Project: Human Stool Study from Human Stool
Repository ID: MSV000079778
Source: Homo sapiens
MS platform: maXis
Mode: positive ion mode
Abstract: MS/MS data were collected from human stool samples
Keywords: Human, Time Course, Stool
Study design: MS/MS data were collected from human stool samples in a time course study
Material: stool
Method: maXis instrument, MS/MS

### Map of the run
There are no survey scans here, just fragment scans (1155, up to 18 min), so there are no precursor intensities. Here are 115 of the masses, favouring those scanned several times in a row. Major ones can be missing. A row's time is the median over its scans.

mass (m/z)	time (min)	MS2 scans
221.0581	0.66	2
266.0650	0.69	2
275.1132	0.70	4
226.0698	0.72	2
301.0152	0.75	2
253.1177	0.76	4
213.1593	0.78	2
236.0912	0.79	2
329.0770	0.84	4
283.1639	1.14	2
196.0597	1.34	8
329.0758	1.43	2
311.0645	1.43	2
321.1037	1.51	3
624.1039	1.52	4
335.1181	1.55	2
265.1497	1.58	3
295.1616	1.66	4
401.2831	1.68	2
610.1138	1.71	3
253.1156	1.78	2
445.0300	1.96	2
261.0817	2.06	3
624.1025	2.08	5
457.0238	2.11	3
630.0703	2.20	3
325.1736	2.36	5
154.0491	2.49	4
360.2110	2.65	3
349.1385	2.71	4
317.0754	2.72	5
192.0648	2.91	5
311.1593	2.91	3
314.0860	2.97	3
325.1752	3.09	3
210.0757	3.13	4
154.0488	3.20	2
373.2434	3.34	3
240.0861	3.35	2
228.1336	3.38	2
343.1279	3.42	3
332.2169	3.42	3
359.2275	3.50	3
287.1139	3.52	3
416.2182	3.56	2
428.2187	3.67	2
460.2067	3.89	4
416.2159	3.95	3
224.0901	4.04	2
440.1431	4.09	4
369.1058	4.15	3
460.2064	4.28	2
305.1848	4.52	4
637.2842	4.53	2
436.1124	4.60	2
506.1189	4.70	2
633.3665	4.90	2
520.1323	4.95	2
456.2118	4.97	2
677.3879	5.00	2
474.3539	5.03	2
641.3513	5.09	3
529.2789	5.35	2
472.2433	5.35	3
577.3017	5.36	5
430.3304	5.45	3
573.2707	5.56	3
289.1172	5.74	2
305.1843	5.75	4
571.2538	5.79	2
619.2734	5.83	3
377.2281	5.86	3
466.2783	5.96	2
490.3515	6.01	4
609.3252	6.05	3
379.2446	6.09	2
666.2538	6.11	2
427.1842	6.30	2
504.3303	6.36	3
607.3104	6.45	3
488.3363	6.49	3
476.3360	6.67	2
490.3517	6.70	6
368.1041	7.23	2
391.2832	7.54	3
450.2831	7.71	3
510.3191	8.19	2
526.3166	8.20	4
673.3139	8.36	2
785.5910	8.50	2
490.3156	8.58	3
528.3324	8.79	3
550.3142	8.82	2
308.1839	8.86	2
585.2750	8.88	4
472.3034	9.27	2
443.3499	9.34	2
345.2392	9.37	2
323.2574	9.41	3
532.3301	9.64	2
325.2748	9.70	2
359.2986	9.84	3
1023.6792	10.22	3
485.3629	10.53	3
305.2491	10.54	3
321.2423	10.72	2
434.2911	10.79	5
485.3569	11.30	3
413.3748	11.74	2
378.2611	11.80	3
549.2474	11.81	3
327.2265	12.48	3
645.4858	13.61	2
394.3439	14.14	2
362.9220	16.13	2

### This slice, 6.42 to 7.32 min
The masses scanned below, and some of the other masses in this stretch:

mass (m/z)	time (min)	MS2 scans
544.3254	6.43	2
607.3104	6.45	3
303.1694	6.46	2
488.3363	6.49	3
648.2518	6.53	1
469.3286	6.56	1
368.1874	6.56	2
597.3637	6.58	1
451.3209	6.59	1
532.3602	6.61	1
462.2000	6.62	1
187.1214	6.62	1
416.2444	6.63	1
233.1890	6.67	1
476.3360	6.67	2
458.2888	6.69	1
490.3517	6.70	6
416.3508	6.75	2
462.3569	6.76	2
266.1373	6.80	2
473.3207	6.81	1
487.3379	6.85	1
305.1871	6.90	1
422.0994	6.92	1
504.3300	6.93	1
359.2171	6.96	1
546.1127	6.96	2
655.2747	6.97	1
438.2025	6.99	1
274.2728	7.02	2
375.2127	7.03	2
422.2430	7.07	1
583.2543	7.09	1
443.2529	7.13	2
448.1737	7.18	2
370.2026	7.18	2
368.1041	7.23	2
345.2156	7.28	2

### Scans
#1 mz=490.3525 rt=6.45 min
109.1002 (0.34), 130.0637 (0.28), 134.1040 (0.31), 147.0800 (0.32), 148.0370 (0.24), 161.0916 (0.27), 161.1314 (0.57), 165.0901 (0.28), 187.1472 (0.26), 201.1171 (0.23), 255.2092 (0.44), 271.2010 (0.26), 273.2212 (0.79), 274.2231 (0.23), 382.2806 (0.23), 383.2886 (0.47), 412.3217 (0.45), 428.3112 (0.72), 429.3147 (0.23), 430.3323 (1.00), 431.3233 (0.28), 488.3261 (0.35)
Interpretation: Ion formula probably C29H48NO5+.
Annotated peaks: 109.1002: C8H13+; 130.0637: C9H8N+; 147.0800: C10H11O+; 148.0370: C8H6NO2+; 161.1314: C12H17+; 165.0901: C10H13O2+; 187.1472: C14H19+; 255.2092: C19H27+; 273.2212: C19H29O+; 412.3217: C27H42NO2+ loss of C2H6O3; 428.3112: C27H42NO3+ loss of C2H6O2; 430.3323: C27H44NO3+ loss of C2H4O2

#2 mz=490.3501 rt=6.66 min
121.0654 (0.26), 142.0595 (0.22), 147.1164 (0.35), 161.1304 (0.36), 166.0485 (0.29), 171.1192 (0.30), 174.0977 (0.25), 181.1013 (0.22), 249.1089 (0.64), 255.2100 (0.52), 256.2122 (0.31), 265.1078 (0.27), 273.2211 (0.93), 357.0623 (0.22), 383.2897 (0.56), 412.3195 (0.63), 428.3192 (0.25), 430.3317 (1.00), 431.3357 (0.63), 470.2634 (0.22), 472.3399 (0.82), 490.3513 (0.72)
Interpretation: Ion formula probably C29H48NO5+. Class: Steroids and steroid derivatives.
Annotated peaks: 121.0654: C8H9O+; 147.1164: C11H15+; 161.1304: C12H17+; 166.0485: C8H8NO3+; 181.1013: C14H13+; 249.1089: C14H17O4+; 255.2100: C19H27+; 273.2211: C19H29O+; 383.2897: C26H39O2+ loss of C3H9NO3; 412.3195: C27H42NO2+ loss of C2H6O3; 430.3317: C27H44NO3+ loss of C2H4O2; 472.3399: C29H46NO4+ loss of H2O; 490.3513: precursor

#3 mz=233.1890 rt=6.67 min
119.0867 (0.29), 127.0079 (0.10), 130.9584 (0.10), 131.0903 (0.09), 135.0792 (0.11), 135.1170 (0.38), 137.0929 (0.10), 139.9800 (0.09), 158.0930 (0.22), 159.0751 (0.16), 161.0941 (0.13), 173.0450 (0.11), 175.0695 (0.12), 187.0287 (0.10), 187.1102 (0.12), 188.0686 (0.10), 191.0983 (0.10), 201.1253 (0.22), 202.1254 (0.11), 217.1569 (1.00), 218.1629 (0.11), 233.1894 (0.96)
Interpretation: Ion formula probably C16H25O+.

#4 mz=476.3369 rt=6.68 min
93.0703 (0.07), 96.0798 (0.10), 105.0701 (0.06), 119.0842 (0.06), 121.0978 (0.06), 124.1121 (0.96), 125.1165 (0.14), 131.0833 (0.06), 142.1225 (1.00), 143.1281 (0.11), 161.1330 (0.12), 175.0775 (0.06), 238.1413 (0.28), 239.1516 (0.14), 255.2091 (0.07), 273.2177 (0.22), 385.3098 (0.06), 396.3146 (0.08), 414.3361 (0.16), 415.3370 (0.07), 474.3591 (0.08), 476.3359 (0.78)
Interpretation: Ion formula probably C28H46NO5+. This scan alone may not settle the call.
Annotated peaks: 93.0703: C7H9+; 96.0798: C6H10N+; 105.0701: C8H9+; 119.0842: C9H11+; 124.1121: C8H14N+; 142.1225: C8H16NO+; 161.1330: C12H17+; 238.1413: C13H20NO3+; 255.2091: C19H27+; 273.2177: C19H29O+; 385.3098: C26H41O2+ loss of C2H5NO3; 414.3361: C27H44NO2+ loss of CH2O3

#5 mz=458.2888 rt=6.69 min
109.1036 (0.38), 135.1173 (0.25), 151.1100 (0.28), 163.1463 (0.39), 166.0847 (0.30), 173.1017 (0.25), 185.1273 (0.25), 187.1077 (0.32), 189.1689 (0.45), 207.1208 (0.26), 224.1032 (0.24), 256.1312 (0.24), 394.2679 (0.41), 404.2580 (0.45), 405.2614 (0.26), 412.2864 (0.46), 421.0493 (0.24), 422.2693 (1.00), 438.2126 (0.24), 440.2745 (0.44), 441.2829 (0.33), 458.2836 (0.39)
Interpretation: Ion formula probably C27H40NO5+.
Annotated peaks: 135.1173: C10H15+; 151.1100: C10H15O+; 163.1463: C12H19+; 166.0847: C9H12NO2+; 207.1208: C9H19O5+; 256.1312: C16H18NO2+; 404.2580: C27H34NO2+ loss of 3 H2O; 405.2614: C24H37O5+ loss of C3H3N; 422.2693: C27H36NO3+ loss of 2 H2O; 440.2745: C27H38NO4+ loss of H2O; 458.2836: precursor

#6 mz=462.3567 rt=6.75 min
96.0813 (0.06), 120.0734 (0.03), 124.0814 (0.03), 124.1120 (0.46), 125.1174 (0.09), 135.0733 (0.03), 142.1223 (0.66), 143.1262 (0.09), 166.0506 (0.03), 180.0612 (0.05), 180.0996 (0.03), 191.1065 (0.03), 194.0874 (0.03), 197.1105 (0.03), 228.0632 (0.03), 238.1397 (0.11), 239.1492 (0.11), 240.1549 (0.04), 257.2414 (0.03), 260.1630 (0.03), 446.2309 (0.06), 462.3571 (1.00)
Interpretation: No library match. Formula: undetermined. Fragments with one fitting formula: 124.1120 C8H14N+, 96.0813 C6H10N+.

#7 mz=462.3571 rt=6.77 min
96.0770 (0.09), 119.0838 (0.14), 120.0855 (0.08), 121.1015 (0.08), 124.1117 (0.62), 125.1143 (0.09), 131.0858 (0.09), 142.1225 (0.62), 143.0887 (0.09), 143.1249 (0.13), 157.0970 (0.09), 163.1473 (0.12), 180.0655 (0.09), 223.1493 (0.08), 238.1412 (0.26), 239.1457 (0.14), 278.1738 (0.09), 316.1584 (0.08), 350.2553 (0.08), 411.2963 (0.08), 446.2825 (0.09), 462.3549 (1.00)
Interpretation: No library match. Candidate ion formulas, none certain: C25H52NO4S+ 0.20. Fragments with one fitting formula: 163.1473 C12H19+, 131.0858 C10H11+, 124.1117 C8H14N+, 121.1015 C9H13+.

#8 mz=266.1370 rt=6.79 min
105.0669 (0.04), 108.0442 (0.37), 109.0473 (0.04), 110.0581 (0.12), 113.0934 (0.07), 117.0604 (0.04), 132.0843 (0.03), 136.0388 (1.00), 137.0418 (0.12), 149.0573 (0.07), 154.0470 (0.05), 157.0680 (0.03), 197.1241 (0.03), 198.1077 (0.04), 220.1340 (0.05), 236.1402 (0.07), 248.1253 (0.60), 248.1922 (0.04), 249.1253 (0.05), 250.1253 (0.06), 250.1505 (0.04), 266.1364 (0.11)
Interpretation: Ion formula C14H20NO4+; adduct and structure open. Class: Benzene and substituted derivatives.
Annotated peaks: 108.0442: C6H6NO+ loss of C8H14O3; 110.0581: C6H8NO+ loss of C8H12O3; 136.0388: C7H6NO2+ loss of C7H14O2; 220.1340: C13H18NO2+ loss of CH2O2; 248.1253: C14H18NO3+ loss of H2O; 266.1364: precursor

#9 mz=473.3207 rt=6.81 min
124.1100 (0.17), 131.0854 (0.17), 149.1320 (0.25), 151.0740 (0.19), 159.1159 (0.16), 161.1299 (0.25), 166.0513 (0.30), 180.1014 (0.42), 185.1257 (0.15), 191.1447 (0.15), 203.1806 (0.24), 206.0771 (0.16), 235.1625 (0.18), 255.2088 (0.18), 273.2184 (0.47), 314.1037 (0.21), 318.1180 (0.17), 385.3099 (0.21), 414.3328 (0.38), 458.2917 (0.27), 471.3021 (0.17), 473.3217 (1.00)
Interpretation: Ion formula probably C29H45O5+. This ion alone may not settle the call. Much of the strong signal is not assigned to this ion.

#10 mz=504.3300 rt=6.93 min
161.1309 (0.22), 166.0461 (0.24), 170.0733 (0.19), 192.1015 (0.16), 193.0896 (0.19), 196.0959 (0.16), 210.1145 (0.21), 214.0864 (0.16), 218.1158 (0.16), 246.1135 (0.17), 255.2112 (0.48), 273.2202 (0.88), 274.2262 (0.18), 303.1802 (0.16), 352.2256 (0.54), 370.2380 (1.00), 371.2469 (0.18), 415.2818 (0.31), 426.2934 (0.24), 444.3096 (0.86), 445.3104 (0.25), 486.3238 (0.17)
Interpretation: Ion formula probably C29H46NO6+.
Annotated peaks: 161.1309: C12H17+; 192.1015: C11H14NO2+; 196.0959: C10H14NO3+; 214.0864: C13H12NO2+; 218.1158: C13H16NO2+; 255.2112: C19H27+; 273.2202: C19H29O+; 303.1802: C15H27O6+; 370.2380: C23H32NO3+ loss of C6H14O3; 415.2818: C26H39O4+ loss of C3H7NO2; 444.3096: C27H42NO4+ loss of C2H4O2

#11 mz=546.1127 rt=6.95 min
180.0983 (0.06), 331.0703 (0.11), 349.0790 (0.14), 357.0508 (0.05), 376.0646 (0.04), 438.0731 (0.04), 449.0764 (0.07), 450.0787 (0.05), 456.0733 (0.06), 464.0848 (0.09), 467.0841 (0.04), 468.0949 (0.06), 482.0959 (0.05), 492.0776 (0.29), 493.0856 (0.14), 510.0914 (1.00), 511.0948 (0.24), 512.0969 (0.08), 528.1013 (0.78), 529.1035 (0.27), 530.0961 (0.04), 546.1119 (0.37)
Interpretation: Ion C27H20N3O10+, likely [M+H]+ of C27H19N3O10; structure open.
Annotated peaks: 331.0703: C19H11N2O4+; 349.0790: C19H13N2O5+ loss of C8H7NO5; 450.0787: C23H16NO9+ loss of C4H4N2O; 464.0848: C26H14N3O6+; 482.0959: C26H16N3O7+ loss of CH2O2 + H2O; 492.0776: C27H14N3O7+ loss of 3 H2O; 493.0856: C24H17N2O10+ loss of C3H3N; 510.0914: C27H16N3O8+ loss of 2 H2O; 528.1013: C27H18N3O9+ loss of H2O; 546.1119: precursor

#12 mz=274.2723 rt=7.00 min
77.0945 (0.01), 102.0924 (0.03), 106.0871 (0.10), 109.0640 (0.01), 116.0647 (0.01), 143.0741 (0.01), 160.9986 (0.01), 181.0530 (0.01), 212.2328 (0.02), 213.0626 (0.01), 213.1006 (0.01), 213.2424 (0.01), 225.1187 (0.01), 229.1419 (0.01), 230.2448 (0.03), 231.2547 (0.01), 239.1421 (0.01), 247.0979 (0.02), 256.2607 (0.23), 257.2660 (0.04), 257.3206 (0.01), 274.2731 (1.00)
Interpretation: Ion formula probably C16H36NO2+.
Candidates, with the chance of each: Palmitic acid, CCCCCCCCCCCCCCCC(=O)O as [M+NH4]+ 20%; Lauryldiethanolamine, CCCCCCCCCCCCN(CCO)CCO as [M+H]+ 4%; other 76%
Annotated peaks: 106.0871: C4H12NO2+ loss of C12H24; 230.2448: C14H32NO+ loss of C2H4O; 256.2607: C16H34NO+ loss of H2O; 274.2731: precursor

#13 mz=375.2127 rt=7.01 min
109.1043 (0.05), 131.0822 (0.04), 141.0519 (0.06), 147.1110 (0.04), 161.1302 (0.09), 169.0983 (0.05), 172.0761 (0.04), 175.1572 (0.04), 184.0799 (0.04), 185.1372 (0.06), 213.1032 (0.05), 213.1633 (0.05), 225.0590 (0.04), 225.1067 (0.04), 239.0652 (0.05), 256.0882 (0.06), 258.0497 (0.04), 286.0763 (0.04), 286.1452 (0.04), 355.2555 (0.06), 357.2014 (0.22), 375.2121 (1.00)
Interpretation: Ion formula probably C20H32NaO5+.

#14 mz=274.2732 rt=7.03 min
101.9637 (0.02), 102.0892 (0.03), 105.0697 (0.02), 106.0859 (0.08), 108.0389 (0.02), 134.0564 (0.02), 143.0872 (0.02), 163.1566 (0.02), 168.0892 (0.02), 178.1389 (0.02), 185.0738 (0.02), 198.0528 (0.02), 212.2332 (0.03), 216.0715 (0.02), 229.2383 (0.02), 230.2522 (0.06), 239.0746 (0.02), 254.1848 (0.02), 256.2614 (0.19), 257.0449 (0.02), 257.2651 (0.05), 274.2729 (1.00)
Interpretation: Ion formula probably C16H36NO2+.

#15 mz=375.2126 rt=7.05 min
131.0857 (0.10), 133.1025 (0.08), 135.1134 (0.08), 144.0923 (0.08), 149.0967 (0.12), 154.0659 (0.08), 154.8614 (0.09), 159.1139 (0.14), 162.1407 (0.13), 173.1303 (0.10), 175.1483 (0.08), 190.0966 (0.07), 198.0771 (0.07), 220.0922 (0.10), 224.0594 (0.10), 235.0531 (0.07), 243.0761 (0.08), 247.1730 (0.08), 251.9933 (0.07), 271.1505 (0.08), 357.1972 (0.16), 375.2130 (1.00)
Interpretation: Ion formula probably C20H32NaO5+. This scan alone may not settle the call.

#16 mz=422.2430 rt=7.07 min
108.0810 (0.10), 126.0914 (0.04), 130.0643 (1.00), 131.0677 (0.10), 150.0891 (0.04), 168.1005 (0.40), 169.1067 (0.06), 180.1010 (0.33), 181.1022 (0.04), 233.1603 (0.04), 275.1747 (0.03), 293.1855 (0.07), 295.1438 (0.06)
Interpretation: Ion C25H32N3O3+, likely [M+H]+ of C25H31N3O3; structure open.
Annotated peaks: 108.0810: C7H10N+; 130.0643: C9H8N+; 150.0891: C9H12NO+; 168.1005: C9H14NO2+; 180.1010: C10H14NO2+; 293.1855: C16H25N2O3+ loss of C9H7N

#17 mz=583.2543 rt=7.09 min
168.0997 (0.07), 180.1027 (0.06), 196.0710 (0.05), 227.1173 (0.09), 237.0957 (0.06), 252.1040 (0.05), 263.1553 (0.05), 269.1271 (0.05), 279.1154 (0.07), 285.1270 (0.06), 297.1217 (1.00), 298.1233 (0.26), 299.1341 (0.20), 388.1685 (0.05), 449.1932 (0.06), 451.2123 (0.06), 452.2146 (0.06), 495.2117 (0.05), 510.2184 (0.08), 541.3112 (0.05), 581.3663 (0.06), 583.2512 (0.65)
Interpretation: Ion formula probably C33H35N4O6+.
Annotated peaks: 196.0710: C8H10N3O3+; 227.1173: C14H15N2O+; 237.0957: C10H13N4O3+; 269.1271: C16H17N2O2+; 279.1154: C22H15+; 285.1270: C21H17O+; 297.1217: C17H17N2O3+; 299.1341: C12H19N4O5+; 388.1685: C28H22NO+ loss of C5H13N3O5; 451.2123: C28H27N4O2+ loss of C5H8O4; 452.2146: C25H30N3O5+ loss of C8H5NO; 583.2512: precursor

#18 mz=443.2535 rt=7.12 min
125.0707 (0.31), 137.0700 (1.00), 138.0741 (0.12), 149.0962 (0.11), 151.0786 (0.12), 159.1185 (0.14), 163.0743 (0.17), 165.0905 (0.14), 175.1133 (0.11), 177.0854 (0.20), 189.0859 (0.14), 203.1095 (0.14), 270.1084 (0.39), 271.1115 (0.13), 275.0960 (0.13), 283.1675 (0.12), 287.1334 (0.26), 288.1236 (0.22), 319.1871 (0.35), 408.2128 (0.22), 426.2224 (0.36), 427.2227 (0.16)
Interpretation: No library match. Formula: undetermined. Fragments with one fitting formula: 149.0962 C10H13O+.

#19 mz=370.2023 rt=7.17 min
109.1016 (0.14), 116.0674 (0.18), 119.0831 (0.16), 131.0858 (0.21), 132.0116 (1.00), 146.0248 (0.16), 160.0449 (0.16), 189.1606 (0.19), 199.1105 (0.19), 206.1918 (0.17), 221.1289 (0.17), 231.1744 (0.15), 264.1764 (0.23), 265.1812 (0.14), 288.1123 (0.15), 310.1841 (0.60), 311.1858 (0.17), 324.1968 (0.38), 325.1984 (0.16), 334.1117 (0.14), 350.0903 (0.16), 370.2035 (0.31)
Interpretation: Ion formula probably C19H32NO4S+. This scan alone may not settle the call.
Annotated peaks: 109.1016: C8H13+; 131.0858: C10H11+; 132.0116: C4H6NO2S+; 146.0248: C5H8NO2S+; 199.1105: C14H15O+; 264.1764: C16H26NS+ loss of C3H6O4; 265.1812: C13H29O3S+ loss of C6H3NO; 310.1841: C17H28NO2S+ loss of C2H4O2; 324.1968: C18H30NO2S+ loss of CH2O2; 370.2035: precursor

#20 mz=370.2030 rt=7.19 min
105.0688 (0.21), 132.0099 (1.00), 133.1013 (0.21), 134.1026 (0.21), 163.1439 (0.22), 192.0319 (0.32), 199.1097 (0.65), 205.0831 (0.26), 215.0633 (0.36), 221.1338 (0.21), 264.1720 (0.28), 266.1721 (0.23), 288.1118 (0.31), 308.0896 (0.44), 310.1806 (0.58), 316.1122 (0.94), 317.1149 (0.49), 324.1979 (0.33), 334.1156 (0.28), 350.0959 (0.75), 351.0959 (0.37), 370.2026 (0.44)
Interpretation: Ion formula probably C19H32NO4S+. This scan alone may not settle the call.
Annotated peaks: 105.0688: C8H9+; 132.0099: C4H6NO2S+; 133.1013: C10H13+; 192.0319: C6H10NO4S+ loss of C13H22; 199.1097: C14H15O+; 205.0831: C12H13O3+; 221.1338: C14H21S+ loss of C5H11NO4; 264.1720: C19H22N+; 266.1721: C15H24NO3+ loss of C4H8OS; 310.1806: C17H28NO2S+ loss of C2H4O2; 324.1979: C18H30NO2S+ loss of CH2O2; 370.2026: precursor

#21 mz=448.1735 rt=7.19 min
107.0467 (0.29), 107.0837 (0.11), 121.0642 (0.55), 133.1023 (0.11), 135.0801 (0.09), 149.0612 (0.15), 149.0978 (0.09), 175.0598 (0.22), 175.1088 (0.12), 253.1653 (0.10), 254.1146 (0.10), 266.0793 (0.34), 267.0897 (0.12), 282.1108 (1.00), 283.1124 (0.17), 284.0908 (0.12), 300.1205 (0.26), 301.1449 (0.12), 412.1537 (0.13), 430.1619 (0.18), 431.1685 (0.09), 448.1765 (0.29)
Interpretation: Ion formula C26H26NO6+; adduct and structure open.
Annotated peaks: 107.0837: C8H11+; 121.0642: C8H9O+; 135.0801: C9H11O+; 175.0598: C7H11O5+; 254.1146: C16H16NO2+ loss of C10H10O4; 266.0793: C16H12NO3+ loss of C10H14O3; 282.1108: C17H16NO3+ loss of C9H10O3; 284.0908: C16H14NO4+ loss of C10H12O2; 300.1205: C17H18NO4+ loss of C9H8O2; 412.1537: C26H22NO4+ loss of 2 H2O; 430.1619: C26H24NO5+ loss of H2O; 448.1765: precursor

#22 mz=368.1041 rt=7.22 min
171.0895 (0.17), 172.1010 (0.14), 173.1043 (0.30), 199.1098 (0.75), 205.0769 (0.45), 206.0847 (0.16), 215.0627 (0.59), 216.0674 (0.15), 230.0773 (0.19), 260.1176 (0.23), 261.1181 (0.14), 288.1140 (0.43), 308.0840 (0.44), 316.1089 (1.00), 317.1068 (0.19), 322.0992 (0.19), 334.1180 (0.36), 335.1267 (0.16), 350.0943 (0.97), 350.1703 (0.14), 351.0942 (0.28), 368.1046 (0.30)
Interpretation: Ion C19H18N3O3S+; neutral C19H17N3O3S, RDBE 13; structure open.
Annotated peaks: 171.0895: C11H11N2+ loss of C8H7NO3S; 199.1098: C14H15O+ loss of C5H3N3O2S; 205.0769: C11H13N2S+ loss of C8H5NO3; 215.0627: C12H11N2S+ loss of C7H7NO3; 260.1176: C17H14N3+ loss of C2H4O3S; 308.0840: C17H14N3OS+ loss of C2H4O2; 322.0992: C18H16N3OS+ loss of CH2O2; 334.1180: C19H16N3O3+ loss of H2S; 350.0943: C19H16N3O2S+ loss of H2O; 368.1046: precursor

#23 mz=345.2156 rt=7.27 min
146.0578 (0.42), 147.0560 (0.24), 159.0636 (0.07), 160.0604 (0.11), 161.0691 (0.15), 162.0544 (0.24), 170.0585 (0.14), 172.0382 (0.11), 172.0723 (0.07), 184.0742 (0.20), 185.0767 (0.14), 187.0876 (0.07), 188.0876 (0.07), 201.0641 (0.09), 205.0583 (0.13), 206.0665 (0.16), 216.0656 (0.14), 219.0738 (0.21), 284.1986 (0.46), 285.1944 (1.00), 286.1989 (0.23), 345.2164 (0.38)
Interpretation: Ion C20H29N2O3+, likely [M+H]+ of C20H28N2O3; structure open.
Annotated peaks: 146.0578: C9H8NO+ loss of C11H21NO2; 161.0691: C9H9N2O+ loss of C11H20O2; 162.0544: C9H8NO2+ loss of C11H21NO; 170.0585: C11H8NO+ loss of C9H21NO2; 172.0382: C10H6NO2+ loss of C10H23NO; 201.0641: C11H9N2O2+ loss of C9H20O; 205.0583: C10H9N2O3+ loss of C10H20; 216.0656: C12H10NO3+ loss of C8H19N; 219.0738: C11H11N2O3+ loss of C9H18; 284.1986: C19H26NO+ loss of CH3NO2; 285.1944: C18H25N2O+ loss of C2H4O2; 345.2164: precursor

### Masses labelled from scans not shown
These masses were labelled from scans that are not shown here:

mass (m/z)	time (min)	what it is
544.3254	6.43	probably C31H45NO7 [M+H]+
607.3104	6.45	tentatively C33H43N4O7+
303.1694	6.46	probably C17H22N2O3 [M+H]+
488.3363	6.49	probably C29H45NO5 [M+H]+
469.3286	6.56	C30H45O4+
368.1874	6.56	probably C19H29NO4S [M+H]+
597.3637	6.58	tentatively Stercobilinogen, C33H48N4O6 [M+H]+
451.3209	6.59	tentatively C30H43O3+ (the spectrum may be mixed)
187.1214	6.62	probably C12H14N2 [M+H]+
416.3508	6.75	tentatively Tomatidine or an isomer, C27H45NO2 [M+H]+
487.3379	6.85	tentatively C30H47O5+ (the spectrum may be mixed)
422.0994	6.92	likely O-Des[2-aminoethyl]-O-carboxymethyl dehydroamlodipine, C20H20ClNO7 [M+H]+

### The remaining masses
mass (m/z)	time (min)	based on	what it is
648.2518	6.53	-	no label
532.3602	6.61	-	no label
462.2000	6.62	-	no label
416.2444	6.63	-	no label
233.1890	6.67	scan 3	tentatively C16H25O+
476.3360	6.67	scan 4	tentatively C28H46NO5+
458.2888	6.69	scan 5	tentatively C27H40NO5+
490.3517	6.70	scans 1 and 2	tentatively C29H48NO5+
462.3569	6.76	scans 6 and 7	no label
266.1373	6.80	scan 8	C14H20NO4+
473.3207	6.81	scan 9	tentatively C29H45O5+ (the spectrum may be mixed)
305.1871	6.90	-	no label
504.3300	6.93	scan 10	tentatively C29H46NO6+
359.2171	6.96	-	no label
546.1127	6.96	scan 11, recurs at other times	probably C27H19N3O10 [M+H]+ (perhaps background, or a peak's tail)
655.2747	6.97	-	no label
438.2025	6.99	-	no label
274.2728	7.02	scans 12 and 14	tentatively C16H36NO2+
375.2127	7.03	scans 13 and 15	tentatively C20H32NaO5+
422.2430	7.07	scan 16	probably C25H31N3O3 [M+H]+
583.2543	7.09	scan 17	tentatively C33H35N4O6+
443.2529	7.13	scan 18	no label
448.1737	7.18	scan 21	C26H26NO6+
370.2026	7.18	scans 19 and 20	tentatively C19H32NO4S+
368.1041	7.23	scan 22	C19H18N3O3S+
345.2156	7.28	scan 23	probably C20H28N2O3 [M+H]+